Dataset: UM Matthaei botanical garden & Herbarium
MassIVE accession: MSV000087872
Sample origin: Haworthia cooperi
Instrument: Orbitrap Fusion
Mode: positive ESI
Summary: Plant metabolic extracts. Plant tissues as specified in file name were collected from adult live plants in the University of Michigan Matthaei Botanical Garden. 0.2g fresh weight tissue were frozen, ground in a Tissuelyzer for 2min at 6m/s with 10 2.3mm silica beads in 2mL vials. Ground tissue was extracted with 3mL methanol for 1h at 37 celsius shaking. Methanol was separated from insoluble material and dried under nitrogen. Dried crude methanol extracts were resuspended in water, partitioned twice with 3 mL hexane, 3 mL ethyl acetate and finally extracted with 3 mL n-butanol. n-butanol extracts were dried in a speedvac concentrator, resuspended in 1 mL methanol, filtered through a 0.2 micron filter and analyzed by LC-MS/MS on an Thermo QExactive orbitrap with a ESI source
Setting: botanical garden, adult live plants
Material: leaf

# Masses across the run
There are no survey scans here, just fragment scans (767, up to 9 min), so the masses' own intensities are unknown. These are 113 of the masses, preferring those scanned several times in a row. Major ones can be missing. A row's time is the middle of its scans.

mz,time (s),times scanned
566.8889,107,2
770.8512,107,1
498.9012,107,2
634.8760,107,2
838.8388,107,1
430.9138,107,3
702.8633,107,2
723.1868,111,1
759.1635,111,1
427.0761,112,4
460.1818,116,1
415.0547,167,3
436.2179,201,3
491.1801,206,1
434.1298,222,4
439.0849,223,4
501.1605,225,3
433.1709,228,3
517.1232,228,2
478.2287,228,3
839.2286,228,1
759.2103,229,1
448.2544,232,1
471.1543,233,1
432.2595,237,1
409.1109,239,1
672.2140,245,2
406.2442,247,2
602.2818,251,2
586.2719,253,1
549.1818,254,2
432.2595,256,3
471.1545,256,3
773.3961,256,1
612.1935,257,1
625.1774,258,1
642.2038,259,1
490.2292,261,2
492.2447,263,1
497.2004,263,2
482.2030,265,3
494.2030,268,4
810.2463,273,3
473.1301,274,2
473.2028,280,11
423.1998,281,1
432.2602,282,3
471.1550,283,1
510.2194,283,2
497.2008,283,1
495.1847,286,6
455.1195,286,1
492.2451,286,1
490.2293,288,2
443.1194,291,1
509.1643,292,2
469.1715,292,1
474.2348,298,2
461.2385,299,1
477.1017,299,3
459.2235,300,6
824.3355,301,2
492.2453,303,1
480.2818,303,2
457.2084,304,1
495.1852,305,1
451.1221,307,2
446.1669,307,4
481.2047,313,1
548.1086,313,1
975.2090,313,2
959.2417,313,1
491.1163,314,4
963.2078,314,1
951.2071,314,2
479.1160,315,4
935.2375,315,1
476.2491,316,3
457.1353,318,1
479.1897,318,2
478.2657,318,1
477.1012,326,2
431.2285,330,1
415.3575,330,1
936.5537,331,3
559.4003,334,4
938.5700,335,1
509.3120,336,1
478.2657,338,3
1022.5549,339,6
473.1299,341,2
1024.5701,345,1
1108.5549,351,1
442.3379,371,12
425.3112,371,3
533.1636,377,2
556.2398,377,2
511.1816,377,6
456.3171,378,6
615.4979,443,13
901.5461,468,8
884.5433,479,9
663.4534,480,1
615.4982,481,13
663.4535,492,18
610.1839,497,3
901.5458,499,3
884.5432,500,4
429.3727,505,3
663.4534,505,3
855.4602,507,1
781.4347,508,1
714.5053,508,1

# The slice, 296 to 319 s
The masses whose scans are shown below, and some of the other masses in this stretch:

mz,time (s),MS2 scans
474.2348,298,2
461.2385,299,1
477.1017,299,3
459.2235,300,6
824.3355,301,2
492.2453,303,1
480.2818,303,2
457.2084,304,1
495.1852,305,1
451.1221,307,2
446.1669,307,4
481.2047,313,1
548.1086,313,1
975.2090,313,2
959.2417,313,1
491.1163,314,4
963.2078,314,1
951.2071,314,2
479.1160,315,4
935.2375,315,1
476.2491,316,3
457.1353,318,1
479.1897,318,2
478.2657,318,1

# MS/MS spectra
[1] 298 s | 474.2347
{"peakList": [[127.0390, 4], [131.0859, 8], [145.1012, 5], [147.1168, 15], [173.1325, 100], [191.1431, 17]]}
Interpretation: C22H36NO10+; most likely C22H32O10 as [M+NH4]+. No structure assigned. Estimated probability 0.94.
Annotated peaks: 127.0390 = C6H7O3+; 131.0859 = C10H11+; 145.1012 = C11H13+; 147.1168 = C11H15+; 173.1325 = C13H17+; 191.1431 = C13H19O+

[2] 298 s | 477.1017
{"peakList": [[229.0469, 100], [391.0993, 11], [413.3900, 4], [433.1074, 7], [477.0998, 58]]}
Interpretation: Best ion formula, uncertain: C20H22NaO12+. Estimated probability 0.57.
Annotated peaks: 229.0469 = C11H10NaO4+; 391.0993 = C17H20NaO9+ (loss of C3H2O3); 477.0998 = C20H22NaO12+ (precursor)

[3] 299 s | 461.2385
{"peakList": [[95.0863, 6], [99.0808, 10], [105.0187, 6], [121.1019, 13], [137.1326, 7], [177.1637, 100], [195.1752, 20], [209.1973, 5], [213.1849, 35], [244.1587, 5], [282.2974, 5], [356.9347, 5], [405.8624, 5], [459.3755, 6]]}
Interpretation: C22H37O10+; most likely C22H36O10 as [M+H]+. No structure assigned. Estimated probability 0.73.
Annotated peaks: 95.0863 = C7H11+; 99.0808 = C6H11O+; 105.0187 = C3H5O4+; 121.1019 = C9H13+; 137.1326 = C10H17+; 177.1637 = C13H21+; 195.1752 = C13H23O+; 213.1849 = C13H25O2+

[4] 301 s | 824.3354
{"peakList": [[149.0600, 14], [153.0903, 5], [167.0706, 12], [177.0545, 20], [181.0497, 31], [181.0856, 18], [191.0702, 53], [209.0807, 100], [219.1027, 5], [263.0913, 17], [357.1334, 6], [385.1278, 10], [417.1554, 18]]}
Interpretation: C39H54NO18+; most likely C39H50O18 as [M+NH4]+. No structure assigned. Estimated probability 0.98.
Possible structures for C39H50O18 [M+NH4]+ (probability): COc1cc(C2OCC3C(c4cc(OC)c(OC(CO)C(O)c5cc(OC)c(OC6OC(CO)C(O)C(O)C6O)c(OC)c5)c(OC)c4)OCC23)cc(OC)c1O (9%); COc1cc(C(O)C(CO)Oc2c(OC)cc(C3OCC4C(c5cc(OC)c(OC6OC(CO)C(O)C(O)C6O)c(OC)c5)OCC34)cc2OC)cc(OC)c1O (7%); not listed (84%)
Annotated peaks: 149.0600 = C9H9O2+; 153.0903 = C9H13O2+; 167.0706 = C9H11O3+; 177.0545 = C10H9O3+; 181.0497 = C9H9O4+; 181.0856 = C10H13O3+; 191.0702 = C11H11O3+; 209.0807 = C11H13O4+; 219.1027 = C13H15O3+; 263.0913 = C14H15O5+; 357.1334 = C20H21O6+; 385.1278 = C21H21O7+; 417.1554 = C22H25O8+

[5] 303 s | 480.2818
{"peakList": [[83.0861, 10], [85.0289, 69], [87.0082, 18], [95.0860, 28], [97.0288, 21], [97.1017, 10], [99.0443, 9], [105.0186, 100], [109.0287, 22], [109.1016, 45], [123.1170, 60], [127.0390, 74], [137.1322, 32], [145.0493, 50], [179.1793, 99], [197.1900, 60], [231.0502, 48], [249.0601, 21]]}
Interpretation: C22H42NO10+; most likely C22H38O10 as [M+NH4]+. No structure assigned. Estimated probability 0.99.
Annotated peaks: 83.0861 = C6H11+; 85.0289 = C4H5O2+; 87.0082 = C3H3O3+; 95.0860 = C7H11+; 97.0288 = C5H5O2+; 97.1017 = C7H13+; 99.0443 = C5H7O2+; 105.0186 = C3H5O4+; 109.0287 = C6H5O2+; 109.1016 = C8H13+; 123.1170 = C9H15+; 127.0390 = C6H7O3+; 137.1322 = C10H17+; 145.0493 = C6H9O4+; 179.1793 = C13H23+; 197.1900 = C13H25O+; 231.0502 = C9H11O7+; 249.0601 = C9H13O8+

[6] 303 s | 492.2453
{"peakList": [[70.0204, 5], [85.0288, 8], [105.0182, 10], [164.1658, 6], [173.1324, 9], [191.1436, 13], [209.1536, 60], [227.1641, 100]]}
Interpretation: C22H38NO11+; most likely C22H34O11 as [M+NH4]+. No structure assigned. Estimated probability 0.98.
Annotated peaks: 85.0288 = C4H5O2+; 105.0182 = C3H5O4+; 173.1324 = C13H17+; 191.1436 = C13H19O+; 209.1536 = C13H21O2+; 227.1641 = C13H23O3+

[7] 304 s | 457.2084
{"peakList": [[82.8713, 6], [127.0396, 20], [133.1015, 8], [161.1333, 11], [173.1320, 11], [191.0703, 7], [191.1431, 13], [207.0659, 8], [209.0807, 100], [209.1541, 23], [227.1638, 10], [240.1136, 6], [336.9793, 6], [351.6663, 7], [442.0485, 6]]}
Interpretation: C22H33O10+; most likely C22H32O10 as [M+H]+. No structure assigned. A better scan would help confirm this. Estimated probability 0.82.
Possible structures for C22H32O10 [M+H]+ (probability): CC1=CC(=O)CC(C)(C)C1C=CC(C)OC1OC(COC(=O)CC(=O)O)C(O)C(O)C1O (in silico) (11%); not listed (89%)
Annotated peaks: 127.0396 = C6H7O3+; 133.1015 = C10H13+; 161.1333 = C12H17+; 173.1320 = C13H17+; 191.0703 = C11H11O3+; 191.1431 = C13H19O+; 207.0659 = C11H11O4+; 209.0807 = C11H13O4+; 209.1541 = C13H21O2+; 227.1638 = C13H23O3+

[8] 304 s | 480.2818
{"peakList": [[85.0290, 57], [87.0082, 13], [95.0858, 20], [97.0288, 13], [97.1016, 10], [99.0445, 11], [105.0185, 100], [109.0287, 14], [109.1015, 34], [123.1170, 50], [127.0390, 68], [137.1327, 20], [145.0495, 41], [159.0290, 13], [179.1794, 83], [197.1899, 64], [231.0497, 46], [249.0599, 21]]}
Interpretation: C22H42NO10+; most likely C22H38O10 as [M+NH4]+. No structure assigned. Estimated probability 0.99.
Annotated peaks: 85.0290 = C4H5O2+; 87.0082 = C3H3O3+; 95.0858 = C7H11+; 97.0288 = C5H5O2+; 97.1016 = C7H13+; 99.0445 = C5H7O2+; 105.0185 = C3H5O4+; 109.0287 = C6H5O2+; 109.1015 = C8H13+; 123.1170 = C9H15+; 127.0390 = C6H7O3+; 137.1327 = C10H17+; 145.0495 = C6H9O4+; 159.0290 = C6H7O5+; 179.1794 = C13H23+; 197.1899 = C13H25O+; 231.0497 = C9H11O7+; 249.0599 = C9H13O8+

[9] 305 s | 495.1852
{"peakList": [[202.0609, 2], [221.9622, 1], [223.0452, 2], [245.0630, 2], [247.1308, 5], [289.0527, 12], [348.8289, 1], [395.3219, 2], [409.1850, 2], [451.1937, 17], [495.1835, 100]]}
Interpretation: C22H32NaO11+; most likely C22H32O11 as [M+Na]+. No structure assigned. Estimated probability 0.97.
Annotated peaks: 223.0452 = C7H11O8+; 245.0630 = C8H14NaO7+; 247.1308 = C13H20NaO3+; 289.0527 = C9H14NaO9+; 451.1937 = C21H32NaO9+ (loss of CO2); 495.1835 = C22H32NaO11+ (precursor)

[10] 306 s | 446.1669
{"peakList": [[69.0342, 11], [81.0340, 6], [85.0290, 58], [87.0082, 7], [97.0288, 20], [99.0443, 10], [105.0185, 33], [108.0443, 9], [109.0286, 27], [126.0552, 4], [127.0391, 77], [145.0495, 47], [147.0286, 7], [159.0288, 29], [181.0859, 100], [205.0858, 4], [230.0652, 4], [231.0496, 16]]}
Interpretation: C19H28NO11+; most likely C19H24O11 as [M+NH4]+. No structure assigned. Estimated probability 1.00. Class: Organooxygen compounds.
Possible structures for C19H24O11 [M+NH4]+ (probability): C=CCc1cc(OC)c(O)c(OC2OC(COC(=O)CC(=O)O)C(O)C(O)C2O)c1 (in silico) (11%); not listed (89%)
Annotated peaks: 69.0342 = C4H5O+; 81.0340 = C5H5O+; 85.0290 = C4H5O2+; 87.0082 = C3H3O3+; 97.0288 = C5H5O2+; 99.0443 = C5H7O2+; 105.0185 = C3H5O4+; 109.0286 = C6H5O2+; 127.0391 = C6H7O3+; 145.0495 = C6H9O4+; 147.0286 = C5H7O5+; 159.0288 = C6H7O5+; 181.0859 = C10H13O3+; 205.0858 = C12H13O3+; 230.0652 = C9H12NO6+; 231.0496 = C9H11O7+

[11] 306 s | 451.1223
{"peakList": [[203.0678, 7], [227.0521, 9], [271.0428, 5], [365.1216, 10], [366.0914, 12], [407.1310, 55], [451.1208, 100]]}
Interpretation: Elutes with scan 10, and the two masses fit one molecule, C19H24O11, as [M+NH4]+ there and [M+Na]+ here. So this ion is probably C19H24NaO11+.
Annotated peaks: 203.0678 = C10H12NaO3+; 227.0521 = C8H12NaO6+; 271.0428 = C9H12NaO8+; 365.1216 = C16H22NaO8+ (loss of C3H2O3); 366.0914 = C15H19NaO9+•; 407.1310 = C18H24NaO9+ (loss of CO2); 451.1208 = C19H24NaO11+ (precursor)

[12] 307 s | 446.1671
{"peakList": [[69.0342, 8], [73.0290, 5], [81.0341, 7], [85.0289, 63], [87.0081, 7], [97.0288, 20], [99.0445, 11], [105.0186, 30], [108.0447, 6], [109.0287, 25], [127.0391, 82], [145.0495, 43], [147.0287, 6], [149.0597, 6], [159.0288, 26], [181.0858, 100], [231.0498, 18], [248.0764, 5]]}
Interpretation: C19H28NO11+; most likely C19H24O11 as [M+NH4]+. No structure assigned. Estimated probability 1.00.
Possible structures for C19H24O11 [M+NH4]+ (probability): C=CCc1cc(OC)c(O)c(OC2OC(COC(=O)CC(=O)O)C(O)C(O)C2O)c1 (in silico) (11%); not listed (89%)
Annotated peaks: 69.0342 = C4H5O+; 73.0290 = C3H5O2+; 81.0341 = C5H5O+; 85.0289 = C4H5O2+; 87.0081 = C3H3O3+; 97.0288 = C5H5O2+; 99.0445 = C5H7O2+; 105.0186 = C3H5O4+; 109.0287 = C6H5O2+; 127.0391 = C6H7O3+; 145.0495 = C6H9O4+; 147.0287 = C5H7O5+; 149.0597 = C9H9O2+; 159.0288 = C6H7O5+; 181.0858 = C10H13O3+; 231.0498 = C9H11O7+; 248.0764 = C9H14NO7+

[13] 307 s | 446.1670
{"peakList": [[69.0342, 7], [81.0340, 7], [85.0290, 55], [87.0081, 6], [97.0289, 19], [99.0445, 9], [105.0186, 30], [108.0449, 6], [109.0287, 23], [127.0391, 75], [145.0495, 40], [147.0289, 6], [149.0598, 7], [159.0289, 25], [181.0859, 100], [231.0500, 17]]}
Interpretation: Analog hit: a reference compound | Cc1cc(OC2OC(COC(=O)CC(=O)O)C(O)C(O)C2O)c(C(C)C)cc1O | [M+NH4]+ | delta +13.9793 | +O -H2. Ion C19H28NO11+, neutral C19H24O11. Suggests CH2 oxidized to a carbonyl. The scaffold is a hypothesis.
Annotated peaks: 69.0342 = C4H5O+; 81.0340 = C5H5O+; 85.0290 = C4H5O2+; 87.0081 = C3H3O3+; 97.0289 = C5H5O2+; 99.0445 = C5H7O2+; 105.0186 = C3H5O4+; 108.0449 = C6H6NO+; 109.0287 = C6H5O2+; 127.0391 = C6H7O3+; 145.0495 = C6H9O4+; 147.0289 = C5H7O5+; 149.0598 = C9H9O2+; 159.0289 = C6H7O5+; 231.0500 = C9H11O7+

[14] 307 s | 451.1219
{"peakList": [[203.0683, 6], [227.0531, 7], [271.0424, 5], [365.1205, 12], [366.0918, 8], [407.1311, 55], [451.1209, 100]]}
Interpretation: Appears at about the same time as scan 10, and together they fit one molecule, C19H24O11, as [M+NH4]+ there and [M+Na]+ here. So this ion is probably C19H24NaO11+.
Annotated peaks: 203.0683 = C10H12NaO3+; 227.0531 = C8H12NaO6+; 271.0424 = C9H12NaO8+; 365.1205 = C16H22NaO8+ (loss of C3H2O3); 366.0918 = C15H19NaO9+•; 407.1311 = C18H24NaO9+ (loss of CO2); 451.1209 = C19H24NaO11+ (precursor)

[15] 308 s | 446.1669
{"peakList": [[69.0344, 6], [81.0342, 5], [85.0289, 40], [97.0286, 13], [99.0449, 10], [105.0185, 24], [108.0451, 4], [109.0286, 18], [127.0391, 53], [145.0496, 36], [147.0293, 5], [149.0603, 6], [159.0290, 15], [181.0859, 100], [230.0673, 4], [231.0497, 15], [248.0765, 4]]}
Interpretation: C19H28NO11+; most likely C19H24O11 as [M+NH4]+. No structure assigned. Estimated probability 0.99.
Possible structures for C19H24O11 [M+NH4]+ (probability): C=CCc1cc(OC)c(O)c(OC2OC(COC(=O)CC(=O)O)C(O)C(O)C2O)c1 (in silico) (11%); not listed (89%)
Annotated peaks: 69.0344 = C4H5O+; 81.0342 = C5H5O+; 85.0289 = C4H5O2+; 97.0286 = C5H5O2+; 99.0449 = C5H7O2+; 105.0185 = C3H5O4+; 109.0286 = C6H5O2+; 127.0391 = C6H7O3+; 145.0496 = C6H9O4+; 147.0293 = C5H7O5+; 149.0603 = C9H9O2+; 159.0290 = C6H7O5+; 181.0859 = C10H13O3+; 230.0673 = C9H12NO6+; 231.0497 = C9H11O7+; 248.0765 = C9H14NO7+

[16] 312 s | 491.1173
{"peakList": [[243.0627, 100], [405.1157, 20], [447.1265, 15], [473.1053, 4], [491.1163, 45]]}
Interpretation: C21H24NaO12+; most likely C21H24O12 as [M+Na]+. No structure assigned. Estimated probability 0.98.
Annotated peaks: 243.0627 = C12H12NaO4+; 405.1157 = C18H22NaO9+ (loss of C3H2O3); 447.1265 = C20H24NaO10+ (loss of CO2); 473.1053 = C21H22NaO11+ (loss of H2O); 491.1163 = C21H24NaO12+ (precursor)

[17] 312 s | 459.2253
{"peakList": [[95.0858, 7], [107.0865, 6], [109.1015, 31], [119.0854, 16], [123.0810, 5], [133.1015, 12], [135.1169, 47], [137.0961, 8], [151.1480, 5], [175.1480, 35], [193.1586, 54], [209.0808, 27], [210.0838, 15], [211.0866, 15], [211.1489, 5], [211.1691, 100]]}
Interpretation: Tentatively CC1=CC(=O)CC(C)(C)C1CCC(C)OC1OC(COC(=O)CC(=O)O)C(O)C(O)C1O or a related isomer (C22H34O10, [M+H]+). Estimated probability 0.67.
Annotated peaks: 95.0858 = C7H11+; 107.0865 = C8H11+; 109.1015 = C8H13+; 119.0854 = C9H11+; 123.0810 = C8H11O+; 133.1015 = C10H13+; 135.1169 = C10H15+; 137.0961 = C9H13O+; 151.1480 = C11H19+; 175.1480 = C13H19+; 193.1586 = C13H21O+; 209.0808 = C11H13O4+; 211.1489 = C16H19+; 211.1691 = C13H23O2+

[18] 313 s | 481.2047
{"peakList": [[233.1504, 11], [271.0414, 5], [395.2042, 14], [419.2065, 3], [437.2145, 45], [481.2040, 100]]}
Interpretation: C22H34NaO10+; most likely C22H34O10 as [M+Na]+. No structure assigned. Estimated probability 0.96.
Possible structures for C22H34O10 [M+Na]+ (probability): CC1=CC(=O)CC(C)(C)C1CCC(C)OC1OC(COC(=O)CC(=O)O)C(O)C(O)C1O (35%); not listed (65%)
Annotated peaks: 233.1504 = C13H22NaO2+; 271.0414 = C9H12NaO8+; 395.2042 = C19H32NaO7+ (loss of C3H2O3); 419.2065 = C21H32NaO7+ (loss of CH2O3); 437.2145 = C21H34NaO8+ (loss of CO2); 481.2040 = C22H34NaO10+ (precursor)

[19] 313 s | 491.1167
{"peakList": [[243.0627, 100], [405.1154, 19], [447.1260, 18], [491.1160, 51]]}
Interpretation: C21H24NaO12+; most likely C21H24O12 as [M+Na]+. No structure assigned. Estimated probability 0.98.
Annotated peaks: 243.0627 = C12H12NaO4+; 405.1154 = C18H22NaO9+ (loss of C3H2O3); 447.1260 = C20H24NaO10+ (loss of CO2); 491.1160 = C21H24NaO12+ (precursor)

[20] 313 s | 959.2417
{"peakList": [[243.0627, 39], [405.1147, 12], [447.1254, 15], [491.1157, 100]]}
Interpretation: Comes out with scan 16, and together they fit one molecule, C21H24O12, as [M+Na]+ there and [2M+Na]+ here. So this ion is probably C42H48NaO24+.
Annotated peaks: 243.0627 = C12H12NaO4+; 405.1147 = C18H22NaO9+; 491.1157 = C21H24NaO12+

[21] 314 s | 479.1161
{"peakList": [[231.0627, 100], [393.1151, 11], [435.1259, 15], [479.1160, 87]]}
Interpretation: C20H24NaO12+; most likely C20H24O12 as [M+Na]+. No structure assigned. Estimated probability 1.00.
Annotated peaks: 231.0627 = C11H12NaO4+; 393.1151 = C17H22NaO9+ (loss of C3H2O3); 435.1259 = C19H24NaO10+ (loss of CO2); 479.1160 = C20H24NaO12+ (precursor)

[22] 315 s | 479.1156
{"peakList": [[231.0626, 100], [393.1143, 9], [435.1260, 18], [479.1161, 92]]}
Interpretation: C20H24NaO12+; most likely C20H24O12 as [M+Na]+. No structure assigned. Estimated probability 1.00.
Annotated peaks: 231.0626 = C11H12NaO4+; 393.1143 = C17H22NaO9+ (loss of C3H2O3); 435.1260 = C19H24NaO10+ (loss of CO2); 479.1161 = C20H24NaO12+ (precursor)

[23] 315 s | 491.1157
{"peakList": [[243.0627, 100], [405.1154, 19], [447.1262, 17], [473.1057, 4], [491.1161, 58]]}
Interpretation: C21H24NaO12+; most likely C21H24O12 as [M+Na]+. No structure assigned. Estimated probability 0.98.
Annotated peaks: 243.0627 = C12H12NaO4+; 405.1154 = C18H22NaO9+ (loss of C3H2O3); 447.1262 = C20H24NaO10+ (loss of CO2); 473.1057 = C21H22NaO11+ (loss of H2O); 491.1161 = C21H24NaO12+ (precursor)

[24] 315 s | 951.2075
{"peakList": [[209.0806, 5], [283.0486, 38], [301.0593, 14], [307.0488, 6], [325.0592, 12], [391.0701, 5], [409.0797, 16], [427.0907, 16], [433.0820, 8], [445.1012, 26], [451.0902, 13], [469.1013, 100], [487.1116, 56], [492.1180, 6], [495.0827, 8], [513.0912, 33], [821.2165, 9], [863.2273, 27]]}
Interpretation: Best ion formula, uncertain: C50H40NaO18+. This ion alone may not settle the call. Estimated probability 0.67.
Annotated peaks: 209.0806 = C11H13O4+

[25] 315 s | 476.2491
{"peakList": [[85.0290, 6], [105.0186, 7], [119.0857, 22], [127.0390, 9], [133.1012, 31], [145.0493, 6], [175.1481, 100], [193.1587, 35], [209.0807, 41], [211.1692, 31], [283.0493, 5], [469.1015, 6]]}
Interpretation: Comes out with scan 18, and the two masses fit one molecule, C22H34O10, as [M+Na]+ there and [M+NH4]+ here. The ion is then C22H38NO10+.
Possible structures for C22H34O10 [M+NH4]+ (probability): CC1=CC(=O)CC(C)(C)C1CCC(C)OC1OC(COC(=O)CC(=O)O)C(O)C(O)C1O (38%); CC(=O)CCC1=C(C)CC(OC2OC(COC(=O)CC(=O)O)C(O)C(O)C2O)CC1(C)C (in silico) (4%); not listed (58%)
Annotated peaks: 85.0290 = C4H5O2+; 105.0186 = C3H5O4+; 119.0857 = C9H11+; 127.0390 = C6H7O3+; 133.1012 = C10H13+; 145.0493 = C6H9O4+; 175.1481 = C13H19+; 193.1587 = C13H21O+; 209.0807 = C11H13O4+; 211.1692 = C13H23O2+

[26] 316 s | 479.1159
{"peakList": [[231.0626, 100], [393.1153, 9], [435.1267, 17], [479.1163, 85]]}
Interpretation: C20H24NaO12+; most likely C20H24O12 as [M+Na]+. No structure assigned. Estimated probability 1.00.
Annotated peaks: 231.0626 = C11H12NaO4+; 393.1153 = C17H22NaO9+ (loss of C3H2O3); 435.1267 = C19H24NaO10+ (loss of CO2); 479.1163 = C20H24NaO12+ (precursor)

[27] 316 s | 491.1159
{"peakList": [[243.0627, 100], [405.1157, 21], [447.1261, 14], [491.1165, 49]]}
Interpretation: C21H24NaO12+; most likely C21H24O12 as [M+Na]+. No structure assigned. Estimated probability 0.97.
Annotated peaks: 243.0627 = C12H12NaO4+; 405.1157 = C18H22NaO9+ (loss of C3H2O3); 447.1261 = C20H24NaO10+ (loss of CO2); 491.1165 = C21H24NaO12+ (precursor)

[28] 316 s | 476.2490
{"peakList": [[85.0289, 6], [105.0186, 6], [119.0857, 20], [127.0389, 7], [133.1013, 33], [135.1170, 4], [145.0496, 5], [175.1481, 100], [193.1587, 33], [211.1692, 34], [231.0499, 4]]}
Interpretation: Elutes with scan 18, and the two masses fit one molecule, C22H34O10, as [M+Na]+ there and [M+NH4]+ here. So this ion is probably C22H38NO10+.
Possible structures for C22H34O10 [M+NH4]+ (probability): CC1=CC(=O)CC(C)(C)C1CCC(C)OC1OC(COC(=O)CC(=O)O)C(O)C(O)C1O (38%); CC(=O)CCC1=C(C)CC(OC2OC(COC(=O)CC(=O)O)C(O)C(O)C2O)CC1(C)C (in silico) (4%); not listed (58%)
Annotated peaks: 85.0289 = C4H5O2+; 105.0186 = C3H5O4+; 119.0857 = C9H11+; 127.0389 = C6H7O3+; 133.1013 = C10H13+; 135.1170 = C10H15+; 145.0496 = C6H9O4+; 175.1481 = C13H19+; 193.1587 = C13H21O+; 211.1692 = C13H23O2+; 231.0499 = C9H11O7+

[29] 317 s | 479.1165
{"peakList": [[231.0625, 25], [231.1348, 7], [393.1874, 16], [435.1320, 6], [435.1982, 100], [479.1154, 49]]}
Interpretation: Best ion formula, uncertain: C20H24NaO12+.

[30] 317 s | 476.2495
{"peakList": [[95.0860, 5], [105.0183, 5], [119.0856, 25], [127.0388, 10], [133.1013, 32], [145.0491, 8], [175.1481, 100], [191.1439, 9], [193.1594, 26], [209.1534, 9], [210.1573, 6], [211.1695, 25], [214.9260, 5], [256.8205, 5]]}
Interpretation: Appears at about the same time as scan 18, and together they fit one molecule, C22H34O10, as [M+Na]+ there and [M+NH4]+ here. So this ion is probably C22H38NO10+.
Possible structures for C22H34O10 [M+NH4]+ (probability): CC1=CC(=O)CC(C)(C)C1CCC(C)OC1OC(COC(=O)CC(=O)O)C(O)C(O)C1O (38%); CC(=O)CCC1=C(C)CC(OC2OC(COC(=O)CC(=O)O)C(O)C(O)C2O)CC1(C)C (in silico) (4%); not listed (58%)
Annotated peaks: 95.0860 = C7H11+; 105.0183 = C3H5O4+; 119.0856 = C9H11+; 127.0388 = C6H7O3+; 133.1013 = C10H13+; 145.0491 = C6H9O4+; 175.1481 = C13H19+; 191.1439 = C13H19O+; 193.1594 = C13H21O+; 209.1534 = C13H21O2+; 211.1695 = C13H23O2+

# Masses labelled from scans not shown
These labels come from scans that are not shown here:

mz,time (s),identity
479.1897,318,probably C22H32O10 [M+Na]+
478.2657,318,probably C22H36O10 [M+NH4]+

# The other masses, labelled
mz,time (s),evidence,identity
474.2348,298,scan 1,probably C22H32O10 [M+NH4]+
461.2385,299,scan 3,probably C22H36O10 [M+H]+
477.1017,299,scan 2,tentatively C20H22NaO12+
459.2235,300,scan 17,"tentatively CC1=CC(=O)CC(C)(C)C1CCC(C)OC1OC(COC(=O)CC(=O)O)C(O)C(O)C1O or an isomer, C22H34O10 [M+H]+"
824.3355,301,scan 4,probably C39H50O18 [M+NH4]+
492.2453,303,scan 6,probably C22H34O11 [M+NH4]+
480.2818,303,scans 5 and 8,probably C22H38O10 [M+NH4]+
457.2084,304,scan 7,probably C22H32O10 [M+H]+
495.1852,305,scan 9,probably C22H32O11 [M+Na]+
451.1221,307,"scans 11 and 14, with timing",probably [M+Na]+ of the molecule that gives 446.1669 (C19H24O11)
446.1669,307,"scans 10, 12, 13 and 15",probably C19H24O11 [M+NH4]+
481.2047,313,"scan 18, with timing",probably [M+Na]+ of the molecule that gives 476.2491 (C22H34O10)
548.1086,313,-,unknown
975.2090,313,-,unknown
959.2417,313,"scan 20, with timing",probably [2M+Na]+ of the molecule that gives 491.1163 (C21H24O12)
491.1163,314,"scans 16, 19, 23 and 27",probably C21H24O12 [M+Na]+
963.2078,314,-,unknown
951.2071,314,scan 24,tentatively C50H40NaO18+
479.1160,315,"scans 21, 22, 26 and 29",probably C20H24O12 [M+Na]+
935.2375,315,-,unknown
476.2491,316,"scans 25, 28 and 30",probably C22H34O10 [M+NH4]+
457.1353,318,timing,probably [M+H]+ of the molecule that gives 479.1160 (C20H24O12)

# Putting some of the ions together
- At 307 s, 2 masses probably come from one molecule, C19H24O11: 446.1669 [M+NH4]+ and 451.1221 [M+Na]+.
- At 314 s, 2 masses probably come from one molecule, C21H24O12: 491.1163 [M+Na]+ and 959.2417 [2M+Na]+.
- At 315 s, 2 masses probably come from one molecule, C20H24O12: 479.1160 [M+Na]+ and 457.1353 [M+H]+.
- At 316 s, 2 masses probably come from one molecule, C22H34O10: 476.2491 [M+NH4]+ and 481.2047 [M+Na]+.